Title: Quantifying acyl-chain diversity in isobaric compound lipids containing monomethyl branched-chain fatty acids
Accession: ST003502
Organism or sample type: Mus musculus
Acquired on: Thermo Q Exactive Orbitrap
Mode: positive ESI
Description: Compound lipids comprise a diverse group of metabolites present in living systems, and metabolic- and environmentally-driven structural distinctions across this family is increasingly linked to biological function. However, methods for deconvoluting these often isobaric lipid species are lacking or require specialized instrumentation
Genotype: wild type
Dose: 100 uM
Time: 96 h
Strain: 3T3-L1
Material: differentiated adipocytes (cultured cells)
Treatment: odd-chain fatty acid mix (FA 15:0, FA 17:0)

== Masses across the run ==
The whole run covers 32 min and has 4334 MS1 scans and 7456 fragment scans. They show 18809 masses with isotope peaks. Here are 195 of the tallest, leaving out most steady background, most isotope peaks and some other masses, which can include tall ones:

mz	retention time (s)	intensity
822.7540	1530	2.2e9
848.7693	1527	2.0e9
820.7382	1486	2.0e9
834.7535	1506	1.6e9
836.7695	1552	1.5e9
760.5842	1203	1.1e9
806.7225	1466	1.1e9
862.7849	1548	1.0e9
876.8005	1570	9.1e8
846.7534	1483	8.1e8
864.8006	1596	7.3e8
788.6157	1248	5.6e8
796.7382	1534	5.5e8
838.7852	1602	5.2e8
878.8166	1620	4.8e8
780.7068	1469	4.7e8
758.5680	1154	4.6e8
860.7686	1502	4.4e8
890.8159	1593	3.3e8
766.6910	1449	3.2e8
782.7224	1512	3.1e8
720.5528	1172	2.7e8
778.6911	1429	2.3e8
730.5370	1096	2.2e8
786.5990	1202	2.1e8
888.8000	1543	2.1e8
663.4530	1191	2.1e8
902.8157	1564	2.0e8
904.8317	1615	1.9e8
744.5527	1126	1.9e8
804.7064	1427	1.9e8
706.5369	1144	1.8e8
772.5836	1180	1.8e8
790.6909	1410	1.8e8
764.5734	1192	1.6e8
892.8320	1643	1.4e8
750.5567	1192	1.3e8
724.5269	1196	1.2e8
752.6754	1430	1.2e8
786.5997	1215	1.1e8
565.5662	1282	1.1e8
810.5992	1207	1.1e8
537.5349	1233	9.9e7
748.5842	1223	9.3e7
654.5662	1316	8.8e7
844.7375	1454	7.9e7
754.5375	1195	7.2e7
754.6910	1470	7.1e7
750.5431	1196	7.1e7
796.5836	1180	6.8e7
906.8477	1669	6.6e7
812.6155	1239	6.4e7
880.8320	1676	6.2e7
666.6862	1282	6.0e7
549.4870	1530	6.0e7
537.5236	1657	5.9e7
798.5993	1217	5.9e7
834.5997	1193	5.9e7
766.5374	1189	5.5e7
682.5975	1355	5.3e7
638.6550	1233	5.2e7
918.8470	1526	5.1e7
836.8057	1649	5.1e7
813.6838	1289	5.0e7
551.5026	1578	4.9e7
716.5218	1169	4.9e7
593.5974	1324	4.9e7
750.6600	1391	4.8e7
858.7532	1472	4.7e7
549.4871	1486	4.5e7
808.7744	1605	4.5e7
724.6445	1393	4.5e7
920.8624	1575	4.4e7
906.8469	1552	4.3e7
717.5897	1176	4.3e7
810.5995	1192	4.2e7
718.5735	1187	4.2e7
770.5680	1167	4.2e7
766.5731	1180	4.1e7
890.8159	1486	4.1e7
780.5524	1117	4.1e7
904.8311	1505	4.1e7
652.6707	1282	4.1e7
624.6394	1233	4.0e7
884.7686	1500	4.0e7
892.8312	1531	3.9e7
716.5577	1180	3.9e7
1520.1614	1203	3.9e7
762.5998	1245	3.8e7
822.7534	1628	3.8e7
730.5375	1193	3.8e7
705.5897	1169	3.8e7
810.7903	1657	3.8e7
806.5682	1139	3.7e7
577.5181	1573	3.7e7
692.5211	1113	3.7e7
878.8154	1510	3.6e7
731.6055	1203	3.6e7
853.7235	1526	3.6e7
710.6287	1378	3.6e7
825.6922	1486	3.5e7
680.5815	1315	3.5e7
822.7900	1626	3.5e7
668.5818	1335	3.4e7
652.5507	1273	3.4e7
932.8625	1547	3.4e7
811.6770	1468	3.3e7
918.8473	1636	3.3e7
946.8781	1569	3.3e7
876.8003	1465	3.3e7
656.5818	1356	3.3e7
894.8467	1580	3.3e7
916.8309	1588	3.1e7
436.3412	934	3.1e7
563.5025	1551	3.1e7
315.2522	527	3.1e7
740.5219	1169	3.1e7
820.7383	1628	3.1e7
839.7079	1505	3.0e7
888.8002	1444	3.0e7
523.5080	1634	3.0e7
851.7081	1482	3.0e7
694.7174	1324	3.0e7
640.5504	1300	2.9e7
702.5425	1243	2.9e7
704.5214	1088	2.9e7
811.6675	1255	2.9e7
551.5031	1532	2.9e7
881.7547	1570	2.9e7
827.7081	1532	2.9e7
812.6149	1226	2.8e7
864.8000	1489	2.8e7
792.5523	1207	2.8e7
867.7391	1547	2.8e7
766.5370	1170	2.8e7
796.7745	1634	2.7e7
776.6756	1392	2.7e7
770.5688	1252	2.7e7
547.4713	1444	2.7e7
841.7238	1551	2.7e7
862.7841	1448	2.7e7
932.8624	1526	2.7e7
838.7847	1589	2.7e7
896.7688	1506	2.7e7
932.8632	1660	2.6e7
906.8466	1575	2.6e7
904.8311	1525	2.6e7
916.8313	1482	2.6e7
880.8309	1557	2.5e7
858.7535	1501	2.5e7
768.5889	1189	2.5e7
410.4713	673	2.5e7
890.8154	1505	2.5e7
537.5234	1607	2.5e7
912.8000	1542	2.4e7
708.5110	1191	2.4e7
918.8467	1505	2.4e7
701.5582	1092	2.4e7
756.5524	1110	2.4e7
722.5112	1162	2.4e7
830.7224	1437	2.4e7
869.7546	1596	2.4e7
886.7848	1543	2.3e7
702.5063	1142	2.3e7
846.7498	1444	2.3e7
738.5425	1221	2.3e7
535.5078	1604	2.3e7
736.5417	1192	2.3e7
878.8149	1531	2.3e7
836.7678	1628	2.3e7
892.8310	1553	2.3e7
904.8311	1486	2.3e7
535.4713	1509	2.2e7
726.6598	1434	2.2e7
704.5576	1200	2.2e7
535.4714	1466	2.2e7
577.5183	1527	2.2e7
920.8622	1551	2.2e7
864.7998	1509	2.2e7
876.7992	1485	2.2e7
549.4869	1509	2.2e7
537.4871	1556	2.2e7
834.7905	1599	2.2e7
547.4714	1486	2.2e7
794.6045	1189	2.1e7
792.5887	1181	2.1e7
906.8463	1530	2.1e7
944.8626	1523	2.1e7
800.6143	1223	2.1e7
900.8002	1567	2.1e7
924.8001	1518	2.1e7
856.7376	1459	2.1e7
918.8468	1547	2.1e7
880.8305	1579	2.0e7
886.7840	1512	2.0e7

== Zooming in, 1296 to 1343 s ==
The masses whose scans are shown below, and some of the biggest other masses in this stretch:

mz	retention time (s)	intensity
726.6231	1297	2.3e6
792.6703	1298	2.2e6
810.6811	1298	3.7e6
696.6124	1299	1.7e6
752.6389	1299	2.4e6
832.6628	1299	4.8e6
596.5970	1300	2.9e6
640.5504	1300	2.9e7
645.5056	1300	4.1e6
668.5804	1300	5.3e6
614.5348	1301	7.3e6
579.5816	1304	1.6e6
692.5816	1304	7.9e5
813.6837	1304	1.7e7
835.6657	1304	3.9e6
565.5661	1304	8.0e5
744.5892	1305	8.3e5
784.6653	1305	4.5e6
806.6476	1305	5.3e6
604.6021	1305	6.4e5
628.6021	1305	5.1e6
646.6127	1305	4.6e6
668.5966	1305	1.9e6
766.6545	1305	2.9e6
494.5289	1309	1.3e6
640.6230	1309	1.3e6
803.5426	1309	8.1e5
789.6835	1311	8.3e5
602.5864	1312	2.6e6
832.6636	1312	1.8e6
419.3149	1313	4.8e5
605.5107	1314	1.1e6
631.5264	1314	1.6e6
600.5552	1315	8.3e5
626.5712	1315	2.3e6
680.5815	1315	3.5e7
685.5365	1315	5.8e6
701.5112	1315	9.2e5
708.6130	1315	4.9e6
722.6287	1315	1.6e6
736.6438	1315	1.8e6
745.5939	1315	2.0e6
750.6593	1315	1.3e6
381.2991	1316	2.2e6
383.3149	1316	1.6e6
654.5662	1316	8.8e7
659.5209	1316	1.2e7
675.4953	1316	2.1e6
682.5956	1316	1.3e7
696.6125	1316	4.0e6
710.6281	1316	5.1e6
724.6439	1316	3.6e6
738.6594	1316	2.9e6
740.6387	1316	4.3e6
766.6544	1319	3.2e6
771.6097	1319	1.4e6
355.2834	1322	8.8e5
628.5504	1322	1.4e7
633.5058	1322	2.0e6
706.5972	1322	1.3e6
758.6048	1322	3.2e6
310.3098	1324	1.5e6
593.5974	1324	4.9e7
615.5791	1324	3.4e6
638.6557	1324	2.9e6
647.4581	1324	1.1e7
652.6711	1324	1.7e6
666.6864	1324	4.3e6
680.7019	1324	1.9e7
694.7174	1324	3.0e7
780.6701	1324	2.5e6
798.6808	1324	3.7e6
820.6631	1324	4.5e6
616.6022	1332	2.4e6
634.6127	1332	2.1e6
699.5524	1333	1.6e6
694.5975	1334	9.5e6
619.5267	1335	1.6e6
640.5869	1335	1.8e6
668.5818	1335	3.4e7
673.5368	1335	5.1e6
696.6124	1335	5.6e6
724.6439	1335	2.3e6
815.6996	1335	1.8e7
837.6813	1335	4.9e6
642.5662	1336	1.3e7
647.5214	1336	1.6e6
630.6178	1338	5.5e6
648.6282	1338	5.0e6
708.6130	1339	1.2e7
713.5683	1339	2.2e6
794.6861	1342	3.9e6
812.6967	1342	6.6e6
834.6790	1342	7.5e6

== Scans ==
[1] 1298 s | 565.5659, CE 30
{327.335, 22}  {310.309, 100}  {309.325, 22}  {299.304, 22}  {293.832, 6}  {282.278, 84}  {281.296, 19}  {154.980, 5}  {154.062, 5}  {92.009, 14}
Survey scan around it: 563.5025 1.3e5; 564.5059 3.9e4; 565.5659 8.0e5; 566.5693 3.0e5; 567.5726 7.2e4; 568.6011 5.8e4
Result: [M+H]+ of C36H72N2O2; a weak lead is N-[2-(hexadecanoylamino)ethyl]octadecanamide, CCCCCCCCCCCCCCCCCC(=O)NCCNC(=O)CCCCCCCCCCCCCCC or something close to it. (p = 0.63). Class: Fatty Acyls.
Peaks:
  310.309: C20H40NO+
  309.325: C20H41N2+
  282.278: C18H36NO+

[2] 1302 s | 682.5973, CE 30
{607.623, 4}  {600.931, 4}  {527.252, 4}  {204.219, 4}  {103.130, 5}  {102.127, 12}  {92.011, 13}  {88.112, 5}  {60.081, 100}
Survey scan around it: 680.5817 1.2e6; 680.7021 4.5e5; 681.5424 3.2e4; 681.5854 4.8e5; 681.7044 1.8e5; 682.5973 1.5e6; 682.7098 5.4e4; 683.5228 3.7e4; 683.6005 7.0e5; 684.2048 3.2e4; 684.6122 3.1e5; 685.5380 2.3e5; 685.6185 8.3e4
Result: Candidate ion formulas, none certain: C41H80NO6+ 0.90. Low-mass fragments fit 102.127 C6H16N+, 60.081 C3H10N+.

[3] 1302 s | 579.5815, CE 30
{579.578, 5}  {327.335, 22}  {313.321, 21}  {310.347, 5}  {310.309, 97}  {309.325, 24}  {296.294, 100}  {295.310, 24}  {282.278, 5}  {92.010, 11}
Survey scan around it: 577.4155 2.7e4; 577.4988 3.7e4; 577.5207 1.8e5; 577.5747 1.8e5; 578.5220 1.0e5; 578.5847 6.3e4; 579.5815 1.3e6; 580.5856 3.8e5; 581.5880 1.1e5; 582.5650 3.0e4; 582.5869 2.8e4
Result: [M+H]+ of C37H74N2O2; probably N-[2-(heptadecanoylamino)ethyl]octadecanamide, CCCCCCCCCCCCCCCCCC(=O)NCCNC(=O)CCCCCCCCCCCCCCCC or a near isomer. (p = 0.74).
Peaks:
  579.578: C37H75N2O2+ precursor
  313.321: C19H41N2O+
  310.347: C21H44N+
  309.325: C20H41N2+
  296.294: C19H38NO+
  295.310: C19H39N2+
  282.278: C18H36NO+

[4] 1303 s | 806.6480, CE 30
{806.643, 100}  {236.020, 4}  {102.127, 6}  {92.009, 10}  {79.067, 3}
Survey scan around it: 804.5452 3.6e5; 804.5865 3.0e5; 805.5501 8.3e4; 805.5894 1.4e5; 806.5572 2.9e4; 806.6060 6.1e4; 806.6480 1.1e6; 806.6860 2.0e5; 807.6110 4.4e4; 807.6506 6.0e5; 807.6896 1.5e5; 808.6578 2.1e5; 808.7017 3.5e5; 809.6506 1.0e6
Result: The ion is C46H89NNaO8+. Another ion of the same compound would help confirm this.

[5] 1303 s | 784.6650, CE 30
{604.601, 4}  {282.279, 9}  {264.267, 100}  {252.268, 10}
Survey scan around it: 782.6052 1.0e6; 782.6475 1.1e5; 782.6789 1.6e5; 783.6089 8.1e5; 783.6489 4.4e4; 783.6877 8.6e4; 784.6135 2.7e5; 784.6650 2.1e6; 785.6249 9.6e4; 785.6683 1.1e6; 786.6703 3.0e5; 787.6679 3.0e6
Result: hexosylceramide; HexCer 18:1;O2/22:0; C46H89NO8; [M+H]+.
Peaks:
  604.601: C40H78NO2+
  282.279: C18H36NO+
  264.267: C18H34N+
  252.268: C17H34N+

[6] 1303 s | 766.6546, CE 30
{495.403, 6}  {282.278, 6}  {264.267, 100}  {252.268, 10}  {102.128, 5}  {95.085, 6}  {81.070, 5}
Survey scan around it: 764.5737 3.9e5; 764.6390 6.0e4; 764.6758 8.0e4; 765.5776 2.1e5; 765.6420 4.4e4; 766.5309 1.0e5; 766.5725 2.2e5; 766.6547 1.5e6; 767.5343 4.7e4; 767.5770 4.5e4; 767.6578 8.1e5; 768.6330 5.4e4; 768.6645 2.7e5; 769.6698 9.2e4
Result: Likely the lipid HexCer 40:1;O2 (C46H89NO8, [M+H-H2O]+). (p = 0.79).
Peaks:
  495.403: C30H55O5+
  282.278: C18H36NO+
  264.267: C18H34N+
  252.268: C17H34N+
  102.128: C6H16N+
  95.085: C7H11+
  81.070: C6H9+

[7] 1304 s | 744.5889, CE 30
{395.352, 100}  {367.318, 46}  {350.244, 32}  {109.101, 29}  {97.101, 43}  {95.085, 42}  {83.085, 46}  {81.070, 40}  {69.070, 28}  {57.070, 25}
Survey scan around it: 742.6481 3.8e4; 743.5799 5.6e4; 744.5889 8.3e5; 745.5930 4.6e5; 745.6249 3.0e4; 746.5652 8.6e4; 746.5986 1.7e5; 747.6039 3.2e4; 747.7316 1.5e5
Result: Ion formula probably C42H83NO7P+. (p = 0.81). Class: Glycerophospholipids.
Peaks:
  395.352: C25H47O3+
  350.244: C17H37NO4P+
  109.101: C8H13+
  97.101: C7H13+
  95.085: C7H11+
  83.085: C6H11+
  81.070: C6H9+
  69.070: C5H9+
  57.070: C4H9+

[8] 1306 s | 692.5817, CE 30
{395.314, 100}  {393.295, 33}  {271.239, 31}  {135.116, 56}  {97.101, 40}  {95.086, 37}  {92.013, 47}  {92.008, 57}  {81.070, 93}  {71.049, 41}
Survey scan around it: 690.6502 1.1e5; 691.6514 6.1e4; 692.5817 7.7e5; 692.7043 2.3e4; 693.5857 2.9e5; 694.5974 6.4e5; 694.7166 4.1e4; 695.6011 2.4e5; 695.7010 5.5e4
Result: Ion formula probably C42H78NO6+. (p = 0.70).
Peaks:
  395.314: C24H43O4+
  135.116: C10H15+
  97.101: C7H13+
  95.086: C7H11+
  81.070: C6H9+
  71.049: C4H7O+

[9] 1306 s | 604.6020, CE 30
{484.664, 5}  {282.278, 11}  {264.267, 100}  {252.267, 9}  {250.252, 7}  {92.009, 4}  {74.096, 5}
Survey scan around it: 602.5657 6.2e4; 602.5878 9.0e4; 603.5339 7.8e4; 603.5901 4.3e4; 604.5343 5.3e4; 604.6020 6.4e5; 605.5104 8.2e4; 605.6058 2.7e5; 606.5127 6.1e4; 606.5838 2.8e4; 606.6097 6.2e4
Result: Cer 18:1;O2/22:0, C40H79NO3, [M+H-H2O]+; ceramide by its class-specific fragments.
Peaks:
  282.278: C18H36NO+
  264.267: C18H34N+
  252.267: C17H34N+
  250.252: C17H32N+
  74.096: C4H12N+

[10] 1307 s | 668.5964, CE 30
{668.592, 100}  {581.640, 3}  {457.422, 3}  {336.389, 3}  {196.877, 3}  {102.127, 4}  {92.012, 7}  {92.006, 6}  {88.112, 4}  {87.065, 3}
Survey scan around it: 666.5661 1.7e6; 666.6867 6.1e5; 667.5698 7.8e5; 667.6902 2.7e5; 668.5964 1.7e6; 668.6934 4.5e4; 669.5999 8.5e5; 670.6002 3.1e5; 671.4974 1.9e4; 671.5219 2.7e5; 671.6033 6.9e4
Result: Ion formula probably C42H79NNaO3+. Another ion of the same compound would help confirm this.

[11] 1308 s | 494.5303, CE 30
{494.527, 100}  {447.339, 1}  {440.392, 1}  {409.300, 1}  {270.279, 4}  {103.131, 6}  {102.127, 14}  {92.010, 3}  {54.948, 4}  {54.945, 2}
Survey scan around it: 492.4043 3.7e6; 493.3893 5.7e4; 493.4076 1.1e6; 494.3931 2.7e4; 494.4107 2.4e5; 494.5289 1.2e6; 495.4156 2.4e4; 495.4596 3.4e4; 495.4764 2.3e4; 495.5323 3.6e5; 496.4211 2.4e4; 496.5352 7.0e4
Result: Low-mass fragments fit 102.127 C6H16N+.

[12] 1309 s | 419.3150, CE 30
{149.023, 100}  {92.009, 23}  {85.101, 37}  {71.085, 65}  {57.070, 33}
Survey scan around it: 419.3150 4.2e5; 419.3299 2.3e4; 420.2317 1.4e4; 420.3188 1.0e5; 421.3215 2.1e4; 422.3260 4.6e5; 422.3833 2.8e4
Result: C26H43O4+; most likely C26H42O4 as [M+H]+. No structure assigned. (p = 0.98).
Peaks:
  149.023: C8H5O3+
  85.101: C6H13+
  71.085: C5H11+
  57.070: C4H9+

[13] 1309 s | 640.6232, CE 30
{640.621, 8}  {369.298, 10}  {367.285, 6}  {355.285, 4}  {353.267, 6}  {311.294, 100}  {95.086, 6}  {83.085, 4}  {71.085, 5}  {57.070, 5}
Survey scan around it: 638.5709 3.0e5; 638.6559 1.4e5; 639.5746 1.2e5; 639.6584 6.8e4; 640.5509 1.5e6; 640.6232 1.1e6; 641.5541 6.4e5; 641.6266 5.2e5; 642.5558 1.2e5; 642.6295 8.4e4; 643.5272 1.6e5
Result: Ion formula probably C40H82NO4+. The spectrum may be mixed.
Peaks:
  640.621: C40H82NO4+ precursor
  311.294: C20H39O2+
  95.086: C7H11+
  83.085: C6H11+
  71.085: C5H11+
  57.070: C4H9+

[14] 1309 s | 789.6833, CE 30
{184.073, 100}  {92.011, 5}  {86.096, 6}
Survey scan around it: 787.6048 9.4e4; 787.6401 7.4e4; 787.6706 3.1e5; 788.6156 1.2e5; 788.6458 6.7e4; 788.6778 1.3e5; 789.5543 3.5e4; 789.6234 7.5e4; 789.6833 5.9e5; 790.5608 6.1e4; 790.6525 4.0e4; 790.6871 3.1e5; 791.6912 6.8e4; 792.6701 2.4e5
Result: Lipid: SM 40:0;O2 (C45H93N2O6P, [M+H]+).
Peaks:
  184.073: C5H15NO4P+
  86.096: C5H12N+

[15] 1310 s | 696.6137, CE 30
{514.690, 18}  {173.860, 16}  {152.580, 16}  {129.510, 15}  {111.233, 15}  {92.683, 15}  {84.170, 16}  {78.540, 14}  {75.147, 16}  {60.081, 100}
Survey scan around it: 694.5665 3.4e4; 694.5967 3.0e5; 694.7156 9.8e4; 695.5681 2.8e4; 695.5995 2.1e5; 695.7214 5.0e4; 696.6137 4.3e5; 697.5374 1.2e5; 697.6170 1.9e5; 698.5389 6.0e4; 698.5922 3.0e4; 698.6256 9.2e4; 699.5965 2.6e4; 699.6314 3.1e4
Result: Ion formula probably C42H82NO6+. Much of the strong signal is not assigned to this ion.

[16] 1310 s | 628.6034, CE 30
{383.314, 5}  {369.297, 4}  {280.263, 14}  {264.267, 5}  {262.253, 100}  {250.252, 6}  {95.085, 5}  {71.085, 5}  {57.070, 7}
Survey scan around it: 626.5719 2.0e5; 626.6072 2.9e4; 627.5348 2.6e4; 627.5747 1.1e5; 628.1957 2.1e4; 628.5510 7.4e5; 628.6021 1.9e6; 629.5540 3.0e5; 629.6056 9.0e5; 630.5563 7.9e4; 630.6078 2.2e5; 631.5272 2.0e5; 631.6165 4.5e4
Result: The ion is C42H78NO2+. (p = 1.00).
Peaks:
  280.263: C18H34NO+
  264.267: C18H34N+
  262.253: C18H32N+
  250.252: C17H32N+
  95.085: C7H11+
  71.085: C5H11+
  57.070: C4H9+

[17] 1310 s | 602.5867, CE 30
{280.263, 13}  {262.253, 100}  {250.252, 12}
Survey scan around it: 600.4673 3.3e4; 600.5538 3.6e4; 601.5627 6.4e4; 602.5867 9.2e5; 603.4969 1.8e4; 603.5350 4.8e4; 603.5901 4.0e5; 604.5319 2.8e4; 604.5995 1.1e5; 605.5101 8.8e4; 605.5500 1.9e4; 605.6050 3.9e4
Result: The ion is C40H76NO2+. (p = 1.00).
Peaks:
  280.263: C18H34NO+
  262.253: C18H32N+
  250.252: C17H32N+

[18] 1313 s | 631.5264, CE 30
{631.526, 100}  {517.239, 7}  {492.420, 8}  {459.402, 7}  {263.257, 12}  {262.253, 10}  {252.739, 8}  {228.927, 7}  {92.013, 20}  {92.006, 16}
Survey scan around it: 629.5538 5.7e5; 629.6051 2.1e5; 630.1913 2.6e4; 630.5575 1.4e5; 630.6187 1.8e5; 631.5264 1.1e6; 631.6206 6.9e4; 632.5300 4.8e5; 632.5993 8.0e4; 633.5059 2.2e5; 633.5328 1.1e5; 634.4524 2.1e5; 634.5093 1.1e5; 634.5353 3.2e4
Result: The ion is C38H72NaO5+. Another ion of the same compound would help confirm this.

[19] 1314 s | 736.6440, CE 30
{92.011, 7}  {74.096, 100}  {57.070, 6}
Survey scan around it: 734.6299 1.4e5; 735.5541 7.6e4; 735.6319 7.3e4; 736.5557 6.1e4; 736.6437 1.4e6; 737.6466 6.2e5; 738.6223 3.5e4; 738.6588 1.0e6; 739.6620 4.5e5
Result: Ion formula probably C45H86NO6+. (p = 0.67).
Peaks:
  74.096: C4H12N+
  57.070: C4H9+

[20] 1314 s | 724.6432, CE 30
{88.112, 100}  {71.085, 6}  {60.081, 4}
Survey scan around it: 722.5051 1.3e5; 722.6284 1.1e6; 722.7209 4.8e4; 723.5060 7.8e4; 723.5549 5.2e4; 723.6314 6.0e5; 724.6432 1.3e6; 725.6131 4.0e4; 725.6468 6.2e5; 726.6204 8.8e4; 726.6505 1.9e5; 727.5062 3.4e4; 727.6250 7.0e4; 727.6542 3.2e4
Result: Candidate ion formulas, none certain: C44H86NO6+ 0.88. Low-mass fragments fit 88.112 C5H14N+, 71.085 C5H11+.

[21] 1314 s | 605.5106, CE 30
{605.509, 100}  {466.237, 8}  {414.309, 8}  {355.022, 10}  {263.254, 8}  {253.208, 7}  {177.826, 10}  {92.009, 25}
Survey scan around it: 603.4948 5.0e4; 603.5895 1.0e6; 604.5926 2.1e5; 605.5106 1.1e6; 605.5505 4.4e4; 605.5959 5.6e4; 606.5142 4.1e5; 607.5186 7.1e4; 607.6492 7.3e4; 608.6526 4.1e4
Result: The ion is C36H70NaO5+. Another ion of the same compound would help confirm this.

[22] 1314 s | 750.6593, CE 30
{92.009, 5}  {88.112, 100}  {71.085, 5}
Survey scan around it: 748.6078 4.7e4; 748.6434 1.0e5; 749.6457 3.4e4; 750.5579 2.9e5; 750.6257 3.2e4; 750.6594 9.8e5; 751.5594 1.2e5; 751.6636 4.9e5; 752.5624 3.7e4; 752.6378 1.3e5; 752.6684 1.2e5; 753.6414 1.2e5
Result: Ion formula probably C46H88NO6+. (p = 0.56).
Peaks:
  71.085: C5H11+

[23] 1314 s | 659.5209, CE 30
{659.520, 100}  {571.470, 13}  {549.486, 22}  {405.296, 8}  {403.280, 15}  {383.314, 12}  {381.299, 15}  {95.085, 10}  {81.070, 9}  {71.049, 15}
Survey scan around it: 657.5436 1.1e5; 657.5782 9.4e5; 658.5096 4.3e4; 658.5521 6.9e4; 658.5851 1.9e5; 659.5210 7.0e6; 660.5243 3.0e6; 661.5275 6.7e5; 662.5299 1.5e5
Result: Ion formula probably C39H72NaO6+.
Peaks:
  659.520: C39H72NaO6+ precursor
  571.470: C37H63O4+
  405.296: C23H42NaO4+
  403.280: C23H40NaO4+
  383.314: C23H43O4+
  381.299: C23H41O4+
  95.085: C7H11+
  81.070: C6H9+
  71.049: C4H7O+

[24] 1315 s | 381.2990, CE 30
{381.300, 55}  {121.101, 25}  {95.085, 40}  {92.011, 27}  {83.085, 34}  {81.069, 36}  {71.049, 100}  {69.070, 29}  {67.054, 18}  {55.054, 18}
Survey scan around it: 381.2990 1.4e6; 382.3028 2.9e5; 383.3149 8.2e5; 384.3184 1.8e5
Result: Comes out with scan 23, whose fragments include this mass, so it may be a piece formed before the scan. Going by this scan only: The ion is C23H41O4+. May be an in-source fragment. (p = 0.99).
Peaks:
  381.300: C23H41O4+ precursor
  121.101: C9H13+
  95.085: C7H11+
  83.085: C6H11+
  81.069: C6H9+
  71.049: C4H7O+
  69.070: C5H9+
  67.054: C5H7+
  55.054: C4H7+

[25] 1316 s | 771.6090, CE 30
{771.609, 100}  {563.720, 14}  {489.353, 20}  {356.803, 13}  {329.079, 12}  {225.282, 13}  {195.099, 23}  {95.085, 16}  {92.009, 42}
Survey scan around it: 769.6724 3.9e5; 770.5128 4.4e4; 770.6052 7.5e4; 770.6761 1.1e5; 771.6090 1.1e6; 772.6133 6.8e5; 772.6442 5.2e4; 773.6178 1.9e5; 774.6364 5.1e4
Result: Ion formula probably C46H84NaO7+. Another ion of the same compound would help confirm this.

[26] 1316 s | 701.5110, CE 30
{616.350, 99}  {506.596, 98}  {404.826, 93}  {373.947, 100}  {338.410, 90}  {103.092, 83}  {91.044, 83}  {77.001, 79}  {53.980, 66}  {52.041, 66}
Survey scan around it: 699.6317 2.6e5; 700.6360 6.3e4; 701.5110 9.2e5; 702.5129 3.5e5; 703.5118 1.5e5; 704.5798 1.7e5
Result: The ion is C41H74KO6+. Another ion of the same compound would help confirm this. Much of the strong signal is not assigned to this ion.

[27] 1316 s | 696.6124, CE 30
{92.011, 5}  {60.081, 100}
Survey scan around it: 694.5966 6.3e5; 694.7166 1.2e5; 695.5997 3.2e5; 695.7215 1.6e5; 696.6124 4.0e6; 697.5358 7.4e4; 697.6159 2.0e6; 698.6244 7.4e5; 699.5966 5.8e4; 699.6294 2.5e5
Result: Ion formula probably C42H82NO6+. (p = 0.67).
Peaks:
  60.081: C3H10N+

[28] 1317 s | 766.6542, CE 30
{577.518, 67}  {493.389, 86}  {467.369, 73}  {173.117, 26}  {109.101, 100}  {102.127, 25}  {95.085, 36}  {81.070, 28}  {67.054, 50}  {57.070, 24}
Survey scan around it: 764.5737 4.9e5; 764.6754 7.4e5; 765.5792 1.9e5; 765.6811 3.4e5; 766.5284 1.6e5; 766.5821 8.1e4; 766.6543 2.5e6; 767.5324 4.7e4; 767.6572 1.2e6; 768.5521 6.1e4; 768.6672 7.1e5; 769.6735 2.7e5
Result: The ion is C46H88NO7+. (p = 0.96). Class: Glycerolipids.
Peaks:
  577.518: C37H69O4+
  493.389: C30H53O5+
  173.117: C9H17O3+
  109.101: C8H13+
  95.085: C7H11+
  81.070: C6H9+
  67.054: C5H7+
  57.070: C4H9+

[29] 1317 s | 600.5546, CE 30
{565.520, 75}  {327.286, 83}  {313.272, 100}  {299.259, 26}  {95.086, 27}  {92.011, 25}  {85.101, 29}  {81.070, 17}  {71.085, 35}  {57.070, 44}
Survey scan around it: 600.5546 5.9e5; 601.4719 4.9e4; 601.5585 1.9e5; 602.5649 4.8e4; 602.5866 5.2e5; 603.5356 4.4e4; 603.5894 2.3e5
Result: The ion is C36H74NO5+.

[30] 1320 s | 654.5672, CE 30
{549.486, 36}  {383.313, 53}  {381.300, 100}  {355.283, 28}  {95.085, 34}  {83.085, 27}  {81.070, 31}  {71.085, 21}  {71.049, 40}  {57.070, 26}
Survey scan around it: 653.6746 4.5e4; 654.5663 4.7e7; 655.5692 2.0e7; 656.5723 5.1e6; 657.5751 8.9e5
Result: Elutes with scan 23, and together they fit one molecule, C39H72O6, as [M+Na]+ there and [M+NH4]+ here. The ion is then C39H76NO6+.
Peaks:
  549.486: C35H65O4+
  383.313: C23H43O4+
  381.300: C23H41O4+
  355.283: C21H39O4+
  95.085: C7H11+
  83.085: C6H11+
  81.070: C6H9+
  71.085: C5H11+
  71.049: C4H7O+
  57.070: C4H9+

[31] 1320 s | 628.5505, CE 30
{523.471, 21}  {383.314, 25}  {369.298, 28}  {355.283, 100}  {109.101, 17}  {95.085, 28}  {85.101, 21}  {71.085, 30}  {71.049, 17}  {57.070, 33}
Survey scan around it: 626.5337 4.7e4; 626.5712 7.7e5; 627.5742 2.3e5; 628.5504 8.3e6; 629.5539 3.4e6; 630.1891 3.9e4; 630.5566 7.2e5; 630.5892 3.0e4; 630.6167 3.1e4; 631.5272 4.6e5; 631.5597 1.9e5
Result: C37H74NO6+; most likely C37H70O6 as [M+NH4]+. No structure assigned. (p = 0.98).
Peaks:
  523.471: C33H63O4+
  383.314: C23H43O4+
  355.283: C21H39O4+
  109.101: C8H13+
  95.085: C7H11+
  85.101: C6H13+
  71.085: C5H11+
  71.049: C4H7O+
  57.070: C4H9+

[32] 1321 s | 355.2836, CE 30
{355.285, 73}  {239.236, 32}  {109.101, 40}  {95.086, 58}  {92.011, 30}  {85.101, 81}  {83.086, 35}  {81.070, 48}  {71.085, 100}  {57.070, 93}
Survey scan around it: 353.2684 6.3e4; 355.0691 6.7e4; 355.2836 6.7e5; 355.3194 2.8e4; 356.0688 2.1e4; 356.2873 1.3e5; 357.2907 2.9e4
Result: Appears at about the same time as scan 31, whose fragments include this mass, so it may be a piece formed before the scan. Going by this scan only: The ion is C21H39O4+. May be an in-source fragment. (p = 0.98).
Peaks:
  355.285: C21H39O4+ precursor
  239.236: C16H31O+
  109.101: C8H13+
  95.086: C7H11+
  85.101: C6H13+
  83.086: C6H11+
  81.070: C6H9+
  71.085: C5H11+
  57.070: C4H9+

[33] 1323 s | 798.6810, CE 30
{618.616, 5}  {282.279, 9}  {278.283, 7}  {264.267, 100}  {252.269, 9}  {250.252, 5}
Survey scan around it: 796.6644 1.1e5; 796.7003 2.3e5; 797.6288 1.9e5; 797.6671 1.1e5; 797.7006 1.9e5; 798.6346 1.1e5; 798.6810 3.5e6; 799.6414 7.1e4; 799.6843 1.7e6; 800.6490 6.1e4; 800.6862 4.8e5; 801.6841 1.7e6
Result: Level 3: HexCer 18:1;O2/23:0 | C47H91NO8 | [M+H]+.
Peaks:
  618.616: C41H80NO2+
  282.279: C18H36NO+
  278.283: C19H36N+
  264.267: C18H34N+
  252.269: C17H34N+
  250.252: C17H32N+

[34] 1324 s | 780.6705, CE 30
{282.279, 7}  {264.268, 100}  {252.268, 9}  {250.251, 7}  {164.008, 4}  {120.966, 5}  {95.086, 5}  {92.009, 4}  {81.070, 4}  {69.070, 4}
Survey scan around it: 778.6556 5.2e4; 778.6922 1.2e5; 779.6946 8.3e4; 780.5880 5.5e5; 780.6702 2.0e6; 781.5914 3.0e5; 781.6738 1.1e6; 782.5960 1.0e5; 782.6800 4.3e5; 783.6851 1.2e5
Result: C47H90NO7+; most likely C47H91NO8 as [M+H-H2O]+. No structure assigned. (p = 0.95).
Peaks:
  282.279: C18H36NO+
  264.268: C18H34N+
  252.268: C17H34N+
  250.251: C17H32N+
  95.086: C7H11+
  81.070: C6H9+
  69.070: C5H9+

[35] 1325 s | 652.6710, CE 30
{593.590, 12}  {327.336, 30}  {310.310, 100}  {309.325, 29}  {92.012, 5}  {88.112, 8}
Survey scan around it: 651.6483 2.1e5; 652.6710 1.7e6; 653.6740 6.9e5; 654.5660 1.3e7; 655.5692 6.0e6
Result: Candidate ion formulas, none certain: C41H86N3O2+ 0.63. If C41H86N3O2+: fragments: 327.336 C20H43N2O+, 310.310 C20H40NO+, 309.325 C20H41N2+, 88.112 C5H14N+.

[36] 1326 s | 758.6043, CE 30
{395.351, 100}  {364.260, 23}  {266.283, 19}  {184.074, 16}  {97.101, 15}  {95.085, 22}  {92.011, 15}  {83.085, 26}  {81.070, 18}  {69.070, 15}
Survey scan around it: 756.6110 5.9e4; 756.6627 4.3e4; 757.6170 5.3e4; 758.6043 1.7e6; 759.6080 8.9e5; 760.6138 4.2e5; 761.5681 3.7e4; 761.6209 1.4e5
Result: C43H85NO7P+; most likely C43H84NO7P as [M+H]+. No structure assigned. (p = 0.97).
Peaks:
  395.351: C25H47O3+
  364.260: C18H39NO4P+
  266.283: C18H36N+
  184.074: C5H15NO4P+
  97.101: C7H13+
  95.085: C7H11+
  83.085: C6H11+
  81.070: C6H9+
  69.070: C5H9+

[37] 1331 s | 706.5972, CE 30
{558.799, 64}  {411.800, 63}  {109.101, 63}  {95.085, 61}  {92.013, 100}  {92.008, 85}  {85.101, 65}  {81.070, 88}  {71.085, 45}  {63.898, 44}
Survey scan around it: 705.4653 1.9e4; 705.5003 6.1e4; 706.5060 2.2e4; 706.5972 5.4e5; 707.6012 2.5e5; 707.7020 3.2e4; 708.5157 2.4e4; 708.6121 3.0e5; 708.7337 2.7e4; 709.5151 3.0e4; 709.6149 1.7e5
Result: Ion formula probably C43H80NO6+. (p = 0.61).
Peaks:
  109.101: C8H13+
  95.085: C7H11+
  85.101: C6H13+
  81.070: C6H9+
  71.085: C5H11+

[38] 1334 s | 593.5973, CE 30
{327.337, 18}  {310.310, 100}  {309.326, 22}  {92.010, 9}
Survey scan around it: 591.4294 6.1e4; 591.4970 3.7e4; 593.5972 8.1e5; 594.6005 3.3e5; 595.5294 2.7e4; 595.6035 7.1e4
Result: [M+H]+ of C38H76N2O2; probably CCCCCCCCCCCCCCCCCC(=O)NCCNC(=O)CCCCCCCCCCCCCCCCC or a near isomer. (p = 0.74). Class: Fatty Acyls.
Peaks:
  327.337: C20H43N2O+
  310.310: C20H40NO+
  309.326: C20H41N2+

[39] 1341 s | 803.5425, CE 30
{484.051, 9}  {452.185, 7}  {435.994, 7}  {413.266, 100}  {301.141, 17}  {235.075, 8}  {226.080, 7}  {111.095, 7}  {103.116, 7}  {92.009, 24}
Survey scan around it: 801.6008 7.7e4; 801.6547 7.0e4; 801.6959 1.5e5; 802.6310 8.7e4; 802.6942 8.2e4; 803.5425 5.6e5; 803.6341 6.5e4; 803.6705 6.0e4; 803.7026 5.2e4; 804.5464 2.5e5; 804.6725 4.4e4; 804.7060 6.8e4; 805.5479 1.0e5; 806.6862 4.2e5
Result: Ion formula probably C48H76NaO8+. (p = 0.70).
Peaks:
  413.266: C24H38NaO4+
  301.141: C16H22NaO4+
  235.075: C16H11O2+

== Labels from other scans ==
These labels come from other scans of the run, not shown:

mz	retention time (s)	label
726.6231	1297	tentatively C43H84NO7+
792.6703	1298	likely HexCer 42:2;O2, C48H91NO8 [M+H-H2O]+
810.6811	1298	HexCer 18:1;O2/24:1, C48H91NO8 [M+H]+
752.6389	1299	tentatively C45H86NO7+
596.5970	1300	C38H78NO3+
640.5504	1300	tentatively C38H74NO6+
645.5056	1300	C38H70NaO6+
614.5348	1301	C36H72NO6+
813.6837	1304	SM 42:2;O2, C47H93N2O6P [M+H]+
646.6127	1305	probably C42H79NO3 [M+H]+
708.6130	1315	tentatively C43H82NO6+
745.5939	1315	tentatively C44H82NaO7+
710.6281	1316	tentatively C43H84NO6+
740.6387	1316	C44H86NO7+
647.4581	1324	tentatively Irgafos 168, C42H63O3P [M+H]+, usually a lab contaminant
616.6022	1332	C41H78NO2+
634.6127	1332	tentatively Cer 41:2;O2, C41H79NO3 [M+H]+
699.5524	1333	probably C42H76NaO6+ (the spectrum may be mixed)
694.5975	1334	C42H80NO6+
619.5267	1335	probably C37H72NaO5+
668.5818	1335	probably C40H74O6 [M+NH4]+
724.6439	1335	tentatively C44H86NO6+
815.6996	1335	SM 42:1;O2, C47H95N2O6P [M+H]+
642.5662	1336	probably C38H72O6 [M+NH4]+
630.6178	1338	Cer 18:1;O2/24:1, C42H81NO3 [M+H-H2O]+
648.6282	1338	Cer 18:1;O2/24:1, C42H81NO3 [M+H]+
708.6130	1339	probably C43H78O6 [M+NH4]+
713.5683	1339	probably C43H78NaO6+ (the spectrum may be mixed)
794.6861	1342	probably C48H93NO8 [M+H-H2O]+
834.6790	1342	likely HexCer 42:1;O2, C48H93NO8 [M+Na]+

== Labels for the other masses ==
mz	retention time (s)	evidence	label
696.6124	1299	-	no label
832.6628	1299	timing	probably [M+Na]+ of the molecule that gives 810.6811 (HexCer 18:1;O2/24:1)
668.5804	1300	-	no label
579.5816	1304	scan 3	likely N-[2-(heptadecanoylamino)ethyl]octadecanamide or an isomer, C37H74N2O2 [M+H]+, usually a lab contaminant
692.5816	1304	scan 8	tentatively C42H78NO6+
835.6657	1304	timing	probably [M+Na]+ of the molecule that gives 813.6837 (SM 42:2;O2)
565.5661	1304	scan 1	tentatively N-[2-(hexadecanoylamino)ethyl]octadecanamide or an isomer, C36H72N2O2 [M+H]+, usually a lab contaminant
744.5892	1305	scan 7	tentatively C42H83NO7P+
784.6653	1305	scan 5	HexCer 18:1;O2/22:0, C46H89NO8 [M+H]+
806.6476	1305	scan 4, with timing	probably [M+Na]+ of the molecule that gives 784.6653 (HexCer 18:1;O2/22:0)
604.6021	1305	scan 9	Cer 18:1;O2/22:0, C40H79NO3 [M+H-H2O]+
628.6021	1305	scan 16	C42H78NO2+
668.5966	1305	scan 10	tentatively C42H79NNaO3+
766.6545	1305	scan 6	likely HexCer 40:1;O2, C46H89NO8 [M+H-H2O]+
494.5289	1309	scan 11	no label
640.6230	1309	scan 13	tentatively C40H82NO4+ (the spectrum may be mixed)
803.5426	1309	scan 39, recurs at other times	tentatively C48H76NaO8+ (perhaps background, or a peak's tail)
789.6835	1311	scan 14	SM 40:0;O2, C45H93N2O6P [M+H]+
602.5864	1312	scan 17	C40H76NO2+
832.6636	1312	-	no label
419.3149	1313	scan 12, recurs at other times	probably C26H42O4 [M+H]+ (perhaps background, or a peak's tail)
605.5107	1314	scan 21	probably C36H70NaO5+
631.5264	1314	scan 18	probably C38H72NaO5+
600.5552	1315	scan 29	probably C36H74NO5+
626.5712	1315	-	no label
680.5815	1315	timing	probably [M+NH4]+ of the molecule that gives 701.5112 (C41H74O6)
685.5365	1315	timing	probably [M+Na]+ of the molecule that gives 701.5112 (C41H74O6)
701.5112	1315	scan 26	probably C41H74KO6+ (the spectrum may be mixed), which with 685.5365 and 680.5815 fits [M+K]+ of C41H74O6
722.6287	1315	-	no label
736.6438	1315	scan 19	tentatively C45H86NO6+
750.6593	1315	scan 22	tentatively C46H88NO6+
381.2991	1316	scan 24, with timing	C23H41O4+, probably an in-source fragment of the molecule that gives 654.5662 (C39H72O6)
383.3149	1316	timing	probably an in-source fragment of the molecule that gives 654.5662 (C39H72O6)
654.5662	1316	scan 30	probably C39H72O6 [M+NH4]+
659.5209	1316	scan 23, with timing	probably [M+Na]+ of the molecule that gives 654.5662 (C39H72O6)
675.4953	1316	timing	probably [M+K]+ of the molecule that gives 654.5662 (C39H72O6)
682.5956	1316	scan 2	no label
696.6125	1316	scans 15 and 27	tentatively C42H82NO6+ (the spectrum may be mixed)
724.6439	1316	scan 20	no label
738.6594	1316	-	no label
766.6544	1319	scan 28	C46H88NO7+
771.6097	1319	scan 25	tentatively C46H84NaO7+
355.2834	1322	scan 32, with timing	C21H39O4+, probably an in-source fragment of the molecule that gives 628.5504 (C37H70O6)
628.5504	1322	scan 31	probably C37H70O6 [M+NH4]+
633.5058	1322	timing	probably [M+Na]+ of the molecule that gives 628.5504 (C37H70O6)
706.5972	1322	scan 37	tentatively C43H80NO6+
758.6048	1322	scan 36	probably C43H84NO7P [M+H]+
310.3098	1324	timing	probably an in-source fragment of the molecule that gives 593.5974 (C38H76N2O2), usually a lab contaminant
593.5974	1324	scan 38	likely CCCCCCCCCCCCCCCCCC(=O)NCCNC(=O)CCCCCCCCCCCCCCCCC or an isomer, C38H76N2O2 [M+H]+, usually a lab contaminant
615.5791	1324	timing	probably [M+Na]+ of the molecule that gives 593.5974 (C38H76N2O2), usually a lab contaminant
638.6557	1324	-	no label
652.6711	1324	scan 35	no label
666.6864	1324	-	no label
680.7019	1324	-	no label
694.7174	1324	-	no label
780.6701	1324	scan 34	probably C47H91NO8 [M+H-H2O]+
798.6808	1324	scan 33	HexCer 18:1;O2/23:0, C47H91NO8 [M+H]+
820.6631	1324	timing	probably [M+Na]+ of the molecule that gives 798.6808 (HexCer 18:1;O2/23:0)
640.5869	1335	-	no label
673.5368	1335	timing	probably [M+Na]+ of the molecule that gives 668.5818 (C40H74O6)
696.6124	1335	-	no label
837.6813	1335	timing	probably [M+Na]+ of the molecule that gives 815.6996 (SM 42:1;O2)
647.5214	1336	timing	probably [M+Na]+ of the molecule that gives 642.5662 (C38H72O6)
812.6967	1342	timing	probably [M+H]+ of the molecule that gives 834.6790 (likely HexCer 42:1;O2)

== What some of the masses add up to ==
- At 1298 s, 2 masses probably come from one molecule, HexCer 18:1;O2/24:1 (C48H91NO8): 810.6811 [M+H]+ and 832.6628 [M+Na]+.
- At 1304 s, 2 masses probably come from one molecule, SM 42:2;O2 (C47H93N2O6P): 813.6837 [M+H]+ and 835.6657 [M+Na]+.
- At 1305 s, 2 masses probably come from one molecule, HexCer 18:1;O2/22:0 (C46H89NO8): 784.6653 [M+H]+ and 806.6476 [M+Na]+.
- At 1315 s, 3 masses probably come from one molecule, C41H74O6: 701.5112 [M+K]+, 685.5365 [M+Na]+ and 680.5815 [M+NH4]+.
- At 1316 s, 5 masses probably come from one molecule, C39H72O6: 654.5662 [M+NH4]+, 659.5209 [M+Na]+, 675.4953 [M+K]+, 381.2991 fragment and 383.3149 fragment.
- At 1322 s, 3 masses probably come from one molecule, C37H70O6: 628.5504 [M+NH4]+, 633.5058 [M+Na]+ and 355.2834 fragment.
- At 1324 s, 3 masses probably come from one molecule, likely CCCCCCCCCCCCCCCCCC(=O)NCCNC(=O)CCCCCCCCCCCCCCCCC or an isomer (C38H76N2O2), usually a lab contaminant: 593.5974 [M+H]+, 615.5791 [M+Na]+ and 310.3098 fragment.
- At 1324 s, 2 masses probably come from one molecule, HexCer 18:1;O2/23:0 (C47H91NO8): 798.6808 [M+H]+ and 820.6631 [M+Na]+.
- At 1335 s, 2 masses probably come from one molecule, SM 42:1;O2 (C47H95N2O6P): 815.6996 [M+H]+ and 837.6813 [M+Na]+.
- At 1335 s, 2 masses probably come from one molecule, C40H74O6: 668.5818 [M+NH4]+ and 673.5368 [M+Na]+.
- At 1336 s, 2 masses probably come from one molecule, C38H72O6: 642.5662 [M+NH4]+ and 647.5214 [M+Na]+.
- At 1342 s, 2 masses probably come from one molecule, likely HexCer 42:1;O2 (C48H93NO8): 834.6790 [M+Na]+ and 812.6967 [M+H]+.